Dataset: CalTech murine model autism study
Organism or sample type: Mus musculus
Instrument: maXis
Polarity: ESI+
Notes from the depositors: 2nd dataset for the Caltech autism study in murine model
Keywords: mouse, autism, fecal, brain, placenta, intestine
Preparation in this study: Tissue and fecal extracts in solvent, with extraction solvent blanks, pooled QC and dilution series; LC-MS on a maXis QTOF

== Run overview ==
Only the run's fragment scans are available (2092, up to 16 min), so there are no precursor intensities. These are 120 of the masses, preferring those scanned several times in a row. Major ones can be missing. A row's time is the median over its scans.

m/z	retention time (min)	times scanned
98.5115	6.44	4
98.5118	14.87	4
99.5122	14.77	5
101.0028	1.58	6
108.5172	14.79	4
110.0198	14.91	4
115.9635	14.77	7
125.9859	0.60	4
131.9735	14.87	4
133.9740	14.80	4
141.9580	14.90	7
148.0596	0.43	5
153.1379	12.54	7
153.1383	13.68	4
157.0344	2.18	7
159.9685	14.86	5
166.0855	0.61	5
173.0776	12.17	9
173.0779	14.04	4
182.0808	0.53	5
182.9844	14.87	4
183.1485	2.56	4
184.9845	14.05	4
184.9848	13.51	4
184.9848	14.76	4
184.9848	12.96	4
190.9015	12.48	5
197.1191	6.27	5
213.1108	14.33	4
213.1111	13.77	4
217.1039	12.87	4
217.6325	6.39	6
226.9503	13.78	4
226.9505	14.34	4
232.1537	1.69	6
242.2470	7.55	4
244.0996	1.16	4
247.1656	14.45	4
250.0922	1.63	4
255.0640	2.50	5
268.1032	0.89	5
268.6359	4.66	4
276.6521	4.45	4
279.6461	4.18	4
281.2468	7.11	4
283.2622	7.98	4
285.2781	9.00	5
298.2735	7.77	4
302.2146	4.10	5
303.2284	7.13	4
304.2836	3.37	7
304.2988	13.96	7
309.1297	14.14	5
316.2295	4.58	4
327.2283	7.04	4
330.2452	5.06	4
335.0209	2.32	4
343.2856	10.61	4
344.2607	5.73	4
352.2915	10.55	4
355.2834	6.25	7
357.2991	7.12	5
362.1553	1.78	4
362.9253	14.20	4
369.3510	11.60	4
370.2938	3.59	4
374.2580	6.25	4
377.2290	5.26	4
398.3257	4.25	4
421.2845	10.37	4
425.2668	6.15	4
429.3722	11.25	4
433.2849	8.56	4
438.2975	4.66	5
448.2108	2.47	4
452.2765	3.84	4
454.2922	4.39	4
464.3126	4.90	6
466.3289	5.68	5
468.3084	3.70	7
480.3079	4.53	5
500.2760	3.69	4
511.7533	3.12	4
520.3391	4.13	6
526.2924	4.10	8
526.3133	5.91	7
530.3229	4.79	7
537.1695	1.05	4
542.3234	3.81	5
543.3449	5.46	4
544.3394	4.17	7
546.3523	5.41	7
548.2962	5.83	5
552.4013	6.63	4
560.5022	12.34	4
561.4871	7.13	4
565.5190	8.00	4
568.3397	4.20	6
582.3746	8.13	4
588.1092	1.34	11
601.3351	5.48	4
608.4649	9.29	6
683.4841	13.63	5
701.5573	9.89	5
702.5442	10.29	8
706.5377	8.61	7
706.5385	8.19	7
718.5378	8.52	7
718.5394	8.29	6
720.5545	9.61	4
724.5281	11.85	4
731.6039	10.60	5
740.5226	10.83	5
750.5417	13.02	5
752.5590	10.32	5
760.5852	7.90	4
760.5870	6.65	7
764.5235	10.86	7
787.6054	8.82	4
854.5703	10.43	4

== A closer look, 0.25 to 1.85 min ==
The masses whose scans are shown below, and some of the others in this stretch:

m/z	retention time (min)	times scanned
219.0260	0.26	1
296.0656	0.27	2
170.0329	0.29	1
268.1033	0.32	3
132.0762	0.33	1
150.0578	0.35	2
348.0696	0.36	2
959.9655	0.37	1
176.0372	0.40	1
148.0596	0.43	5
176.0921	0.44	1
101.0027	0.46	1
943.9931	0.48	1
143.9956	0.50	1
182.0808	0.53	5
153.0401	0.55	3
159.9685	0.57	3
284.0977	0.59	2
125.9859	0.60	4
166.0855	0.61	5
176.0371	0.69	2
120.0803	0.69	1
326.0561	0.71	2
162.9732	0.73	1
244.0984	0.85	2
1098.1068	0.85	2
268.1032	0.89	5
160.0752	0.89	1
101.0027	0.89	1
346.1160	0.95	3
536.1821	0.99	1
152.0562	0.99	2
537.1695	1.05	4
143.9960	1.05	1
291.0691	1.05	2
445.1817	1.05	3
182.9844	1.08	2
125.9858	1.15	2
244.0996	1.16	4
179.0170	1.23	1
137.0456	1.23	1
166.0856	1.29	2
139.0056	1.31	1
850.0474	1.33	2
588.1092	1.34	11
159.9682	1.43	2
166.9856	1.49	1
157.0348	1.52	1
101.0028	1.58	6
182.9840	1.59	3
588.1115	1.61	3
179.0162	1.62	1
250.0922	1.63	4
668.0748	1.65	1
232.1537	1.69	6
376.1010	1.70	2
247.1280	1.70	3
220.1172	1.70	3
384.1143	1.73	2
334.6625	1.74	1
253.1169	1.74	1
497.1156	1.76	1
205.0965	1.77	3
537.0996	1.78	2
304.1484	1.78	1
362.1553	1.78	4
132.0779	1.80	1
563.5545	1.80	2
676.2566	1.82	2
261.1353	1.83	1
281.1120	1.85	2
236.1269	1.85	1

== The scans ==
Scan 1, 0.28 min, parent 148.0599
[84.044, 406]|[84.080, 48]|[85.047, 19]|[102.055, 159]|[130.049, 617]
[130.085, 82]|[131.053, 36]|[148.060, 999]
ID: C5H9NO4, seen as [M+H]+; assigned to glutamic acid, NC(CCC(=O)O)C(=O)O. Estimated probability 0.91. Likely class: Carboxylic acids and derivatives.
Peak assignments:
- 84.044: C4H6NO+
- 102.055: C4H8NO2+
- 130.049: C5H8NO3+
- 148.060: C5H10NO4+ (precursor)
Structure candidates for C5H9NO4 [M+H]+, most likely first:
- glutamic acid, NC(CCC(=O)O)C(=O)O: 0.91
- none of these: 0.09

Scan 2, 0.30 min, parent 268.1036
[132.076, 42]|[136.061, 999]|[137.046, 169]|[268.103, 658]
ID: Likely Adenosine, Nc1ncnc2c1ncn2C1OC(CO)C(O)C1O (C10H13N5O4, [M+H]+). Estimated probability 0.84. Likely class: Purine nucleosides.
Peak assignments:
- 132.076: C4H10N3O2+
- 136.061: C5H6N5+ protonated adenine
- 137.046: C5H5N4O+
- 268.103: C10H14N5O4+ (precursor)
Structure candidates for C10H13N5O4 [M+H]+, most likely first:
- Adenosine, Nc1ncnc2c1ncn2C1OC(CO)C(O)C1O: 0.84
- none of these: 0.16

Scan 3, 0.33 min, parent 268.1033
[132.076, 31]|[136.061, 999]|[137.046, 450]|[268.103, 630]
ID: Likely Adenosine, Nc1ncnc2c1ncn2C1OC(CO)C(O)C1O (C10H13N5O4, [M+H]+). Estimated probability 0.83. Likely class: Purine nucleosides.
Peak assignments:
- 136.061: C5H6N5+ protonated adenine
- 137.046: C5H5N4O+
- 268.103: C10H14N5O4+ (precursor)
Structure candidates for C10H13N5O4 [M+H]+, most likely first:
- Adenosine, Nc1ncnc2c1ncn2C1OC(CO)C(O)C1O: 0.83
- none of these: 0.17

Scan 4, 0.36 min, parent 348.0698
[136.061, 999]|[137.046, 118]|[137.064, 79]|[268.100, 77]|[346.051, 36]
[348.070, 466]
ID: [M+H]+ of C10H14N5O7P; a weak lead is adenosine 5'-monophosphate, Nc1ncnc2c1ncn2C1OC(COP(=O)(O)O)C(O)C1O or something close to it. This scan alone may not settle the call. Estimated probability 0.52.
Peak assignments:
- 136.061: C5H6N5+
- 348.070: C10H15N5O7P+ (precursor)
Structure candidates for C10H14N5O7P [M+H]+, most likely first:
- adenosine 5'-monophosphate, Nc1ncnc2c1ncn2C1OC(COP(=O)(O)O)C(O)C1O: 0.32
- 2'-Adenylic acid, Nc1ncnc2c1ncn2C1OC(CO)C(O)C1OP(=O)(O)O: 0.13
- 3'-AMP, Nc1ncnc2c1ncn2C1OC(CO)C(OP(=O)(O)O)C1O: 0.06
- N=c1ncn(C2OC(COP(=O)(O)O)C(O)C2O)c2nc[nH]c12: 0.05
- none of these: 0.44

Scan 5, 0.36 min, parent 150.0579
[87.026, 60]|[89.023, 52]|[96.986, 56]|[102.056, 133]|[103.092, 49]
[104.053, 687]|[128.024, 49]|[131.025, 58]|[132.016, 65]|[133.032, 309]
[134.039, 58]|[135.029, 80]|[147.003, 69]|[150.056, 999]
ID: Neutral losses: NH3 to 133.032, CH2O2 to 104.053. Candidate ion formulas, none certain: C5H12NO2S+, score 0.76. The first would be C5H11NO2S as [M+H]+. Under C5H12NO2S+: fragments: 133.032 C5H9O2S+, 104.053 C4H10NS+, 87.026 C4H7S+. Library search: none.

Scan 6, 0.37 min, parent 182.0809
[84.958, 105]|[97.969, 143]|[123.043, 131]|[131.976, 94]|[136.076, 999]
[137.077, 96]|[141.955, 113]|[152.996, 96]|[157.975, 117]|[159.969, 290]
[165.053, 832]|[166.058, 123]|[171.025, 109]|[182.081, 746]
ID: [M+H]+ of C9H11NO3; best candidate, uncertain: Tyrosine, NC(Cc1ccc(O)cc1)C(=O)O.

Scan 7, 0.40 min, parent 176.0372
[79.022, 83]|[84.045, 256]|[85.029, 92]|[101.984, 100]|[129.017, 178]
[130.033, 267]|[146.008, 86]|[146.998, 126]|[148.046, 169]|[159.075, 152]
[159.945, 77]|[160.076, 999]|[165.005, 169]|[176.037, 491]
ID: Tentative composition C6H10NO3S+. This spectrum alone may not be enough to confirm it.

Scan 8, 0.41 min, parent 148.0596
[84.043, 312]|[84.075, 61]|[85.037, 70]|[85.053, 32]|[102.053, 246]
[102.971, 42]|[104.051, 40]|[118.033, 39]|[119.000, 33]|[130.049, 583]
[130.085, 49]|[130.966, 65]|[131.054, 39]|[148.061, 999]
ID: Tentative composition C5H10NO4+. This scan alone may not settle the call.

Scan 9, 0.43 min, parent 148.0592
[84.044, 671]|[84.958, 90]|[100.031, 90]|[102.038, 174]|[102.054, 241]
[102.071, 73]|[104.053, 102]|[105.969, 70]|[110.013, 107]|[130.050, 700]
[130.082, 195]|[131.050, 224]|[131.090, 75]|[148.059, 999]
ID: Neutral losses: CH2O2 to 102.054, CH2O2 + H2O to 84.044. Small ions: 130.050 C5H8NO3+, 102.054 C4H8NO2+, 84.044 C4H6NO+. No confident formula. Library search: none.

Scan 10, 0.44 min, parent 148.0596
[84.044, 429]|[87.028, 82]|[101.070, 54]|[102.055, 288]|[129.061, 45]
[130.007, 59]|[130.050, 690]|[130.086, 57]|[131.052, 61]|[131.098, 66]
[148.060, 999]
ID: C5H9NO4, seen as [M+H]+; assigned to glutamic acid, NC(CCC(=O)O)C(=O)O. Estimated probability 0.91. Likely class: Carboxylic acids and derivatives.
Peak assignments:
- 84.044: C4H6NO+
- 102.055: C4H8NO2+
- 130.050: C5H8NO3+
- 148.060: C5H10NO4+ (precursor)
Structure candidates for C5H9NO4 [M+H]+, most likely first:
- glutamic acid, NC(CCC(=O)O)C(=O)O: 0.91
- none of these: 0.09

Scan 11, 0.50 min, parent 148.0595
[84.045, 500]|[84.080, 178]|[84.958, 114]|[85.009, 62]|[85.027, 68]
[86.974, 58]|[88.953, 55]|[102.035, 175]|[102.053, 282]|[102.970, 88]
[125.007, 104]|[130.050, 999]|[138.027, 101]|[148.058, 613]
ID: Neutral losses: CH2O2 to 102.053. Small ions: 84.045 C4H6NO+. No confident formula. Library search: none.

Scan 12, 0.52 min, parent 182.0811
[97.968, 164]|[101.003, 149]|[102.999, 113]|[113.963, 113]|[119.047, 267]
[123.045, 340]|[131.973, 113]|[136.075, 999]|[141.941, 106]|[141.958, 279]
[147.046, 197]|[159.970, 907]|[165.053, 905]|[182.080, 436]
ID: Composition C9H12NO3+; not identified further. This scan alone may not settle the call.

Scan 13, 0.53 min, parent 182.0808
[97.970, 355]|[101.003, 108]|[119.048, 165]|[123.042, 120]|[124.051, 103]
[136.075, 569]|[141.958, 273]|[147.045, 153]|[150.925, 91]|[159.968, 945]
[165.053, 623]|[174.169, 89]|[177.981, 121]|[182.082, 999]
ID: Neutral losses: NH3 to 165.053, CH2O2 to 136.075. No confident formula. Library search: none.

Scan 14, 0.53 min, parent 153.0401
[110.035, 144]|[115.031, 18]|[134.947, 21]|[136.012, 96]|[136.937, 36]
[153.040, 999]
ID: [M+H]+ of C5H4N4O2; a weak lead is Oxypurinol, O=c1nc2[nH][nH]cc-2c(=O)[nH]1 or something close to it.

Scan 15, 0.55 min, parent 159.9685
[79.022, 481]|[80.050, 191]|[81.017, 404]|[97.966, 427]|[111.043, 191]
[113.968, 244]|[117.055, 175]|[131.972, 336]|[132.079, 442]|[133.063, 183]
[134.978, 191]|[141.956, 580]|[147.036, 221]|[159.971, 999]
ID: Neutral losses: CO to 131.972. No confident formula. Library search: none.

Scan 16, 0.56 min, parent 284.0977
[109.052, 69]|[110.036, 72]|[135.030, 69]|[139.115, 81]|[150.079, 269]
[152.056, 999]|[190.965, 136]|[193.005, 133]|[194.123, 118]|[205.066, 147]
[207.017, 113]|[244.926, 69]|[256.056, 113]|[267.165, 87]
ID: Likely formula C10H13N5O5 ([M+H]+, ion C10H14N5O5+). Estimated probability 0.86.
Peak assignments:
- 135.030: C5H3N4O+
- 150.079: C8H10N2O+•
- 152.056: C5H6N5O+
Structure candidates for C10H13N5O5 [M+H]+, most likely first:
- Guanosine, Nc1nc2c(ncn2C2OC(CO)C(O)C2O)c(=O)[nH]1: 0.20
- Crotonoside, Nc1nc(O)nc2c1ncn2C1OC(CO)C(O)C1O: 0.05
- none of these: 0.75

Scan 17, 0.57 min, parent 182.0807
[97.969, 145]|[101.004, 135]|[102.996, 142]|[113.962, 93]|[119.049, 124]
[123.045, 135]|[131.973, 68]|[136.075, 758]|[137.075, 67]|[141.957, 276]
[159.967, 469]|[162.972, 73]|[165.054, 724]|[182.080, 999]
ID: C9H11NO3, seen as [M+H]+; assigned to Tyrosine, NC(Cc1ccc(O)cc1)C(=O)O. Estimated probability 0.90. Likely class: Carboxylic acids and derivatives.
Peak assignments:
- 119.049: C8H7O+
- 136.075: C8H10NO+ tyrosine immonium
- 165.054: C9H9O3+
- 182.080: C9H12NO3+ (precursor)
Structure candidates for C9H11NO3 [M+H]+, most likely first:
- Tyrosine, NC(Cc1ccc(O)cc1)C(=O)O: 0.90
- none of these: 0.10

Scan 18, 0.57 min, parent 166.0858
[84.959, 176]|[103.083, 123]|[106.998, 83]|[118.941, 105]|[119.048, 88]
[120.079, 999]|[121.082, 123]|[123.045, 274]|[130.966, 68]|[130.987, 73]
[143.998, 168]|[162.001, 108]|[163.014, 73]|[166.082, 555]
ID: Neutral losses: CH2O2 to 120.079. Small ions: 120.079 C8H10N+. No confident formula. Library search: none.

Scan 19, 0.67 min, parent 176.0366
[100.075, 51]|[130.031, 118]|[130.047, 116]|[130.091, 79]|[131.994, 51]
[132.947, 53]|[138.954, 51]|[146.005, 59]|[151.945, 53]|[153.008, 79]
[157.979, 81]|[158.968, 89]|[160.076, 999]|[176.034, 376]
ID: Neutral losses: CH2O2 to 130.031. Small ions: 100.075 C5H10NO+. No confident formula. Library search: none.

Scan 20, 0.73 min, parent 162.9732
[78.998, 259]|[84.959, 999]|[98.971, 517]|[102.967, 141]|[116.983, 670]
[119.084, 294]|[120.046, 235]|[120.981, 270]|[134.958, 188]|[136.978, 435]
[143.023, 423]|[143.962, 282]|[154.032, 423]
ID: Likely inorganic or metal-containing ion. Estimated probability 0.65.

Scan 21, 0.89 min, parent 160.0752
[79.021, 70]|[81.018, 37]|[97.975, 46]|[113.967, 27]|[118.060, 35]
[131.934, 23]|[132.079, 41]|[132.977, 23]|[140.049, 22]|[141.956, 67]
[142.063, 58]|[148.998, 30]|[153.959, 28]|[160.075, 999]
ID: Composition C10H10NO+; not identified further. Possibly formed in the source.

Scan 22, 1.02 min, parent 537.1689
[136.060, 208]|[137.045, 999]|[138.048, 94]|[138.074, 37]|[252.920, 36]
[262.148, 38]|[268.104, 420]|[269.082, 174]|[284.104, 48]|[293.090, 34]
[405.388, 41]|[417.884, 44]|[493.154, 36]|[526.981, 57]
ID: Composition C20H25N8O10+; not identified further. Estimated probability 0.91. Likely class: Purine nucleosides.
Peak assignments:
- 268.104: C10H14N5O4+

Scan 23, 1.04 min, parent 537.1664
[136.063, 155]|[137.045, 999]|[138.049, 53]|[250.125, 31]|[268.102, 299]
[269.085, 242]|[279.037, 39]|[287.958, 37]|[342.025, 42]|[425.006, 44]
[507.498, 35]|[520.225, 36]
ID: Composition C20H25N8O10+; not identified further. Estimated probability 0.91. Likely class: Purine nucleosides.
Peak assignments:
- 136.063: C7H8N2O+•
- 137.045: C5H5N4O+
- 269.085: C9H17O9+

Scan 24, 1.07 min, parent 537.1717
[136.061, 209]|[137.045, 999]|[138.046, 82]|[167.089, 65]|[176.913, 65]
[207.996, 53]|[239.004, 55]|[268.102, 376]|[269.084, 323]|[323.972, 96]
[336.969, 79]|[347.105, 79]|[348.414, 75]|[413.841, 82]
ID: Composition C20H25N8O10+; not identified further. Estimated probability 0.91. Likely class: Purine nucleosides.
Peak assignments:
- 137.045: C5H5N4O+

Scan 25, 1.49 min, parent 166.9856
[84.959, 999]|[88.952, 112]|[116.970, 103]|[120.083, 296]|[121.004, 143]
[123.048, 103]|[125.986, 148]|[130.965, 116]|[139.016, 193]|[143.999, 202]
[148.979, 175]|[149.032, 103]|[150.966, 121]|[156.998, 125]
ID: Likely inorganic or metal-containing ion. This scan alone may not settle the call. Estimated probability 0.58.

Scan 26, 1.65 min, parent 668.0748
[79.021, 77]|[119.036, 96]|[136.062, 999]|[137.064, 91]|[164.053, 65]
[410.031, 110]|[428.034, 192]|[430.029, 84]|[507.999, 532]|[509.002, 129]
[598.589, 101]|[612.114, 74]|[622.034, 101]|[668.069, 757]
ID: Neutral losses: C2H6O to 622.034. No confident formula. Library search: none.

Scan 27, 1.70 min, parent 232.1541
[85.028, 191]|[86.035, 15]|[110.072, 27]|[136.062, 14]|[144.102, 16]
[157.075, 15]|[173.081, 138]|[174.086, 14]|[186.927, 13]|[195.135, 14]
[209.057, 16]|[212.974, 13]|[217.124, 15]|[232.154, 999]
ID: Lipid: CAR 4:0 (C11H21NO4, [M+H]+). Branching and the place of the chain on the backbone are not determined.
Peak assignments:
- 85.028: C4H5O2+
- 144.102: C7H14NO2+
- 173.081: C8H13O4+
- 232.154: C11H22NO4+ (precursor)

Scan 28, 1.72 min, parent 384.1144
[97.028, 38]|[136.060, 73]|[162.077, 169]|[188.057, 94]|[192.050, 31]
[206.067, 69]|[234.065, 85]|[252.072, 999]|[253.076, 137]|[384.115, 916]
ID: [M+H]+ of S-N6-succinyladenosine (C14H17N5O8); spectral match. O=C(O)CC(Nc1ncnc2c1ncn2C1OC(CO)C(O)C1O)C(=O)O A positional isomer or stereoisomer could give the same spectrum.
Peak assignments:
- 136.060: C4H10NO4+
- 162.077: C7H8N5+
- 206.067: C8H8N5O2+
- 252.072: C9H10N5O4+
- 384.115: C14H18N5O8+ (precursor)

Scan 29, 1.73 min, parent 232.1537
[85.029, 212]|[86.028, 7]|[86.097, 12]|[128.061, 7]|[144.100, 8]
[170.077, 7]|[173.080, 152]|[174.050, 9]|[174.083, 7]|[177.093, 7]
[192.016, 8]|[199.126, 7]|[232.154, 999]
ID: Lipid: CAR 4:0 (C11H21NO4, [M+H]+). The spectrum gives chain length, not branching or attachment site.
Peak assignments:
- 85.029: C4H5O2+
- 173.080: C8H13O4+
- 232.154: C11H22NO4+ (precursor)

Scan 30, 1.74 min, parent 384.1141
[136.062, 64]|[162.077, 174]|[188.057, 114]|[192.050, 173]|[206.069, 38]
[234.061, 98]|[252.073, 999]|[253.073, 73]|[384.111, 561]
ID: Putatively S-N6-succinyladenosine (C14H17N5O8, [M+H]+): OC(=O)CC(Nc1ncnc2c1ncn2C1OC(CO)C(O)C1O)C(=O)O. (Nucleosides, nucleotides, and analogues > Purine nucleosides).
Peak assignments:
- 136.062: C5H6N5+ protonated adenine
- 162.077: C7H8N5+
- 188.057: C10H8N2O2+•
- 234.061: C9H8N5O3+
- 252.073: C9H10N5O4+
- 384.111: C14H18N5O8+ (precursor)

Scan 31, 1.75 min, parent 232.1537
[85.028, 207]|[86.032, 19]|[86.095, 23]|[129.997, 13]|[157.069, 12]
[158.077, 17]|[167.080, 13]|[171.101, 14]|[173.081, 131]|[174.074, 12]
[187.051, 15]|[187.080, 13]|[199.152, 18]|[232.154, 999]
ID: Composition C11H22NO4+; not identified further. Estimated probability 1.00.
Peak assignments:
- 85.028: C4H5O2+
- 86.095: C5H12N+
- 171.101: C9H15O3+
- 173.081: C8H13O4+
- 232.154: C11H22NO4+ (precursor)

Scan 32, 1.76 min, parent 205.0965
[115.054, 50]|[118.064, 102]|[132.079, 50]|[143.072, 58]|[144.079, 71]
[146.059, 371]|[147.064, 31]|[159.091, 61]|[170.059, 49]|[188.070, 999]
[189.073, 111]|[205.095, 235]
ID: [M+H]+, C11H12N2O2, c1cccc2c(CC(N)C(=O)O)c[nH]c12, Tryptophan [level 2] Could also be O=C(O)CNCc1c[nH]c2ccccc12.
Peak assignments:
- 115.054: C9H7+
- 118.064: C8H8N+
- 144.079: C10H10N+
- 146.059: C9H8NO+
- 159.091: C10H11N2+
- 170.059: C11H8NO+
- 188.070: C11H10NO2+
- 205.095: C11H13N2O2+ (precursor)

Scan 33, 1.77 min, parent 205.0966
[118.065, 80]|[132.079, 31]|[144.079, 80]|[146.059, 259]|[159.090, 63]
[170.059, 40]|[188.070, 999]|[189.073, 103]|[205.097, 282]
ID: Putatively Tryptophan (C11H12N2O2, [M+H]+): NC(Cc1c[nH]c2ccccc12)C(=O)O Ambiguous: O=C(O)CNCc1c[nH]c2ccccc12 fits too. Belongs to Organoheterocyclic compounds > Indoles and derivatives.
Peak assignments:
- 118.065: C8H8N+
- 132.079: C9H10N+
- 144.079: C10H10N+
- 146.059: C9H8NO+
- 159.090: C10H11N2+
- 170.059: C11H8NO+
- 188.070: C11H10NO2+
- 205.097: C11H13N2O2+ (precursor)

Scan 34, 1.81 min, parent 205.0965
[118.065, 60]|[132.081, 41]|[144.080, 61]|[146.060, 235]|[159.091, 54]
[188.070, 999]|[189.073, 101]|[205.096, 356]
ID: [M+H]+ of Tryptophan (C11H12N2O2); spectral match. NC(Cc1c[nH]c2ccccc12)C(=O)O Could also be O=C(O)CNCc1c[nH]c2ccccc12.
Peak assignments:
- 118.065: C8H8N+
- 132.081: C9H10N+
- 144.080: C10H10N+
- 146.060: C9H8NO+
- 159.091: C10H11N2+
- 188.070: C11H10NO2+
- 205.096: C11H13N2O2+ (precursor)

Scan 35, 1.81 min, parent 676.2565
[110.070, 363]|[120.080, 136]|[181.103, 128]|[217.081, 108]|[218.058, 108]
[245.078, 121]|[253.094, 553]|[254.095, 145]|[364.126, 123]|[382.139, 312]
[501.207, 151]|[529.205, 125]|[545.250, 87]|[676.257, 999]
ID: Small ions: 120.080 C8H10N+, 110.070 C5H8N3+. No confident formula. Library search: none.

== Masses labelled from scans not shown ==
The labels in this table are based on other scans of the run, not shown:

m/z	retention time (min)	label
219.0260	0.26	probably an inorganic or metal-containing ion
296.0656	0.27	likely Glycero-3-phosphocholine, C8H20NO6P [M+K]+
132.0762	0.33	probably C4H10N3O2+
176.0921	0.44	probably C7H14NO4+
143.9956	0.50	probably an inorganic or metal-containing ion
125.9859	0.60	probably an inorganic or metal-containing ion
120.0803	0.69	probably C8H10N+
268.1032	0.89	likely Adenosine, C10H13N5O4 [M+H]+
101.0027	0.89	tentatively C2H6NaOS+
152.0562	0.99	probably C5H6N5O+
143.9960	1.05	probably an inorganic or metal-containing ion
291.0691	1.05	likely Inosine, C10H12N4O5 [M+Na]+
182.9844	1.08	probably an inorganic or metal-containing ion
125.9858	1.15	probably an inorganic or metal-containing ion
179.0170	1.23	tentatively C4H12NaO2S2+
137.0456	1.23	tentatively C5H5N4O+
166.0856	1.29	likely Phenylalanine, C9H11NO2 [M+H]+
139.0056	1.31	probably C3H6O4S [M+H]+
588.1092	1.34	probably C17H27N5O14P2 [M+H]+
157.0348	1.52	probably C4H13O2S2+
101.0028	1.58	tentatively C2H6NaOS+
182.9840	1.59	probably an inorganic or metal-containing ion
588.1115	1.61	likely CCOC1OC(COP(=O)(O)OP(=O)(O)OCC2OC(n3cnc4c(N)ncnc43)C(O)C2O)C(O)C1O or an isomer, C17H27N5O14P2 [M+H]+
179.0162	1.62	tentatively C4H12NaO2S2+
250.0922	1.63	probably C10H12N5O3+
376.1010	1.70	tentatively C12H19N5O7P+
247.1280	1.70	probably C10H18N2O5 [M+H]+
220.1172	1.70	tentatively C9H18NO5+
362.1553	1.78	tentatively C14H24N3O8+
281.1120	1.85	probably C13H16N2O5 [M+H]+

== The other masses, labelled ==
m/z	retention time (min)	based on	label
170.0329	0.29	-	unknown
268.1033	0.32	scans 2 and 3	likely Adenosine, C10H13N5O4 [M+H]+
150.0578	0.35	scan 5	unknown
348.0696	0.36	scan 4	tentatively adenosine 5'-monophosphate or an isomer, C10H14N5O7P [M+H]+
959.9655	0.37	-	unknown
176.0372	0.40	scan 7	tentatively C6H10NO3S+
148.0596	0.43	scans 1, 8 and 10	glutamic acid, C5H9NO4 [M+H]+
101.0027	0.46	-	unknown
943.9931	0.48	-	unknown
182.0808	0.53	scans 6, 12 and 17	Tyrosine, C9H11NO3 [M+H]+
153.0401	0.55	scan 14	tentatively Oxypurinol or an isomer, C5H4N4O2 [M+H]+
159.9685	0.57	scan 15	unknown
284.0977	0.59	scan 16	probably C10H13N5O5 [M+H]+
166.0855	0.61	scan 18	unknown
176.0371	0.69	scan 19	unknown
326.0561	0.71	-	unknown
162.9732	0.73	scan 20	probably an inorganic or metal-containing ion
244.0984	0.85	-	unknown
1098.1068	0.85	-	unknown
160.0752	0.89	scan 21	probably C10H10NO+
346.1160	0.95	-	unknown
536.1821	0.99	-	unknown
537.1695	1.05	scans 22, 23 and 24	C20H25N8O10+
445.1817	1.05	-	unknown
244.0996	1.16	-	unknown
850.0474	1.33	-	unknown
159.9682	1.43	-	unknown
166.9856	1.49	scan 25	probably an inorganic or metal-containing ion
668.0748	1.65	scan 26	unknown
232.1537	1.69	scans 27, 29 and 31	CAR 4:0, C11H21NO4 [M+H]+
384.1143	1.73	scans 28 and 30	putatively S-N6-succinyladenosine, C14H17N5O8 [M+H]+
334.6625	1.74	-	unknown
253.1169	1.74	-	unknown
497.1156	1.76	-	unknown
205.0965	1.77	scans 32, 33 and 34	putatively Tryptophan or an isomer, C11H12N2O2 [M+H]+
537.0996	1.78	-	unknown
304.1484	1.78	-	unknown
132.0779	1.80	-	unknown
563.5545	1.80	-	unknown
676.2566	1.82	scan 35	unknown
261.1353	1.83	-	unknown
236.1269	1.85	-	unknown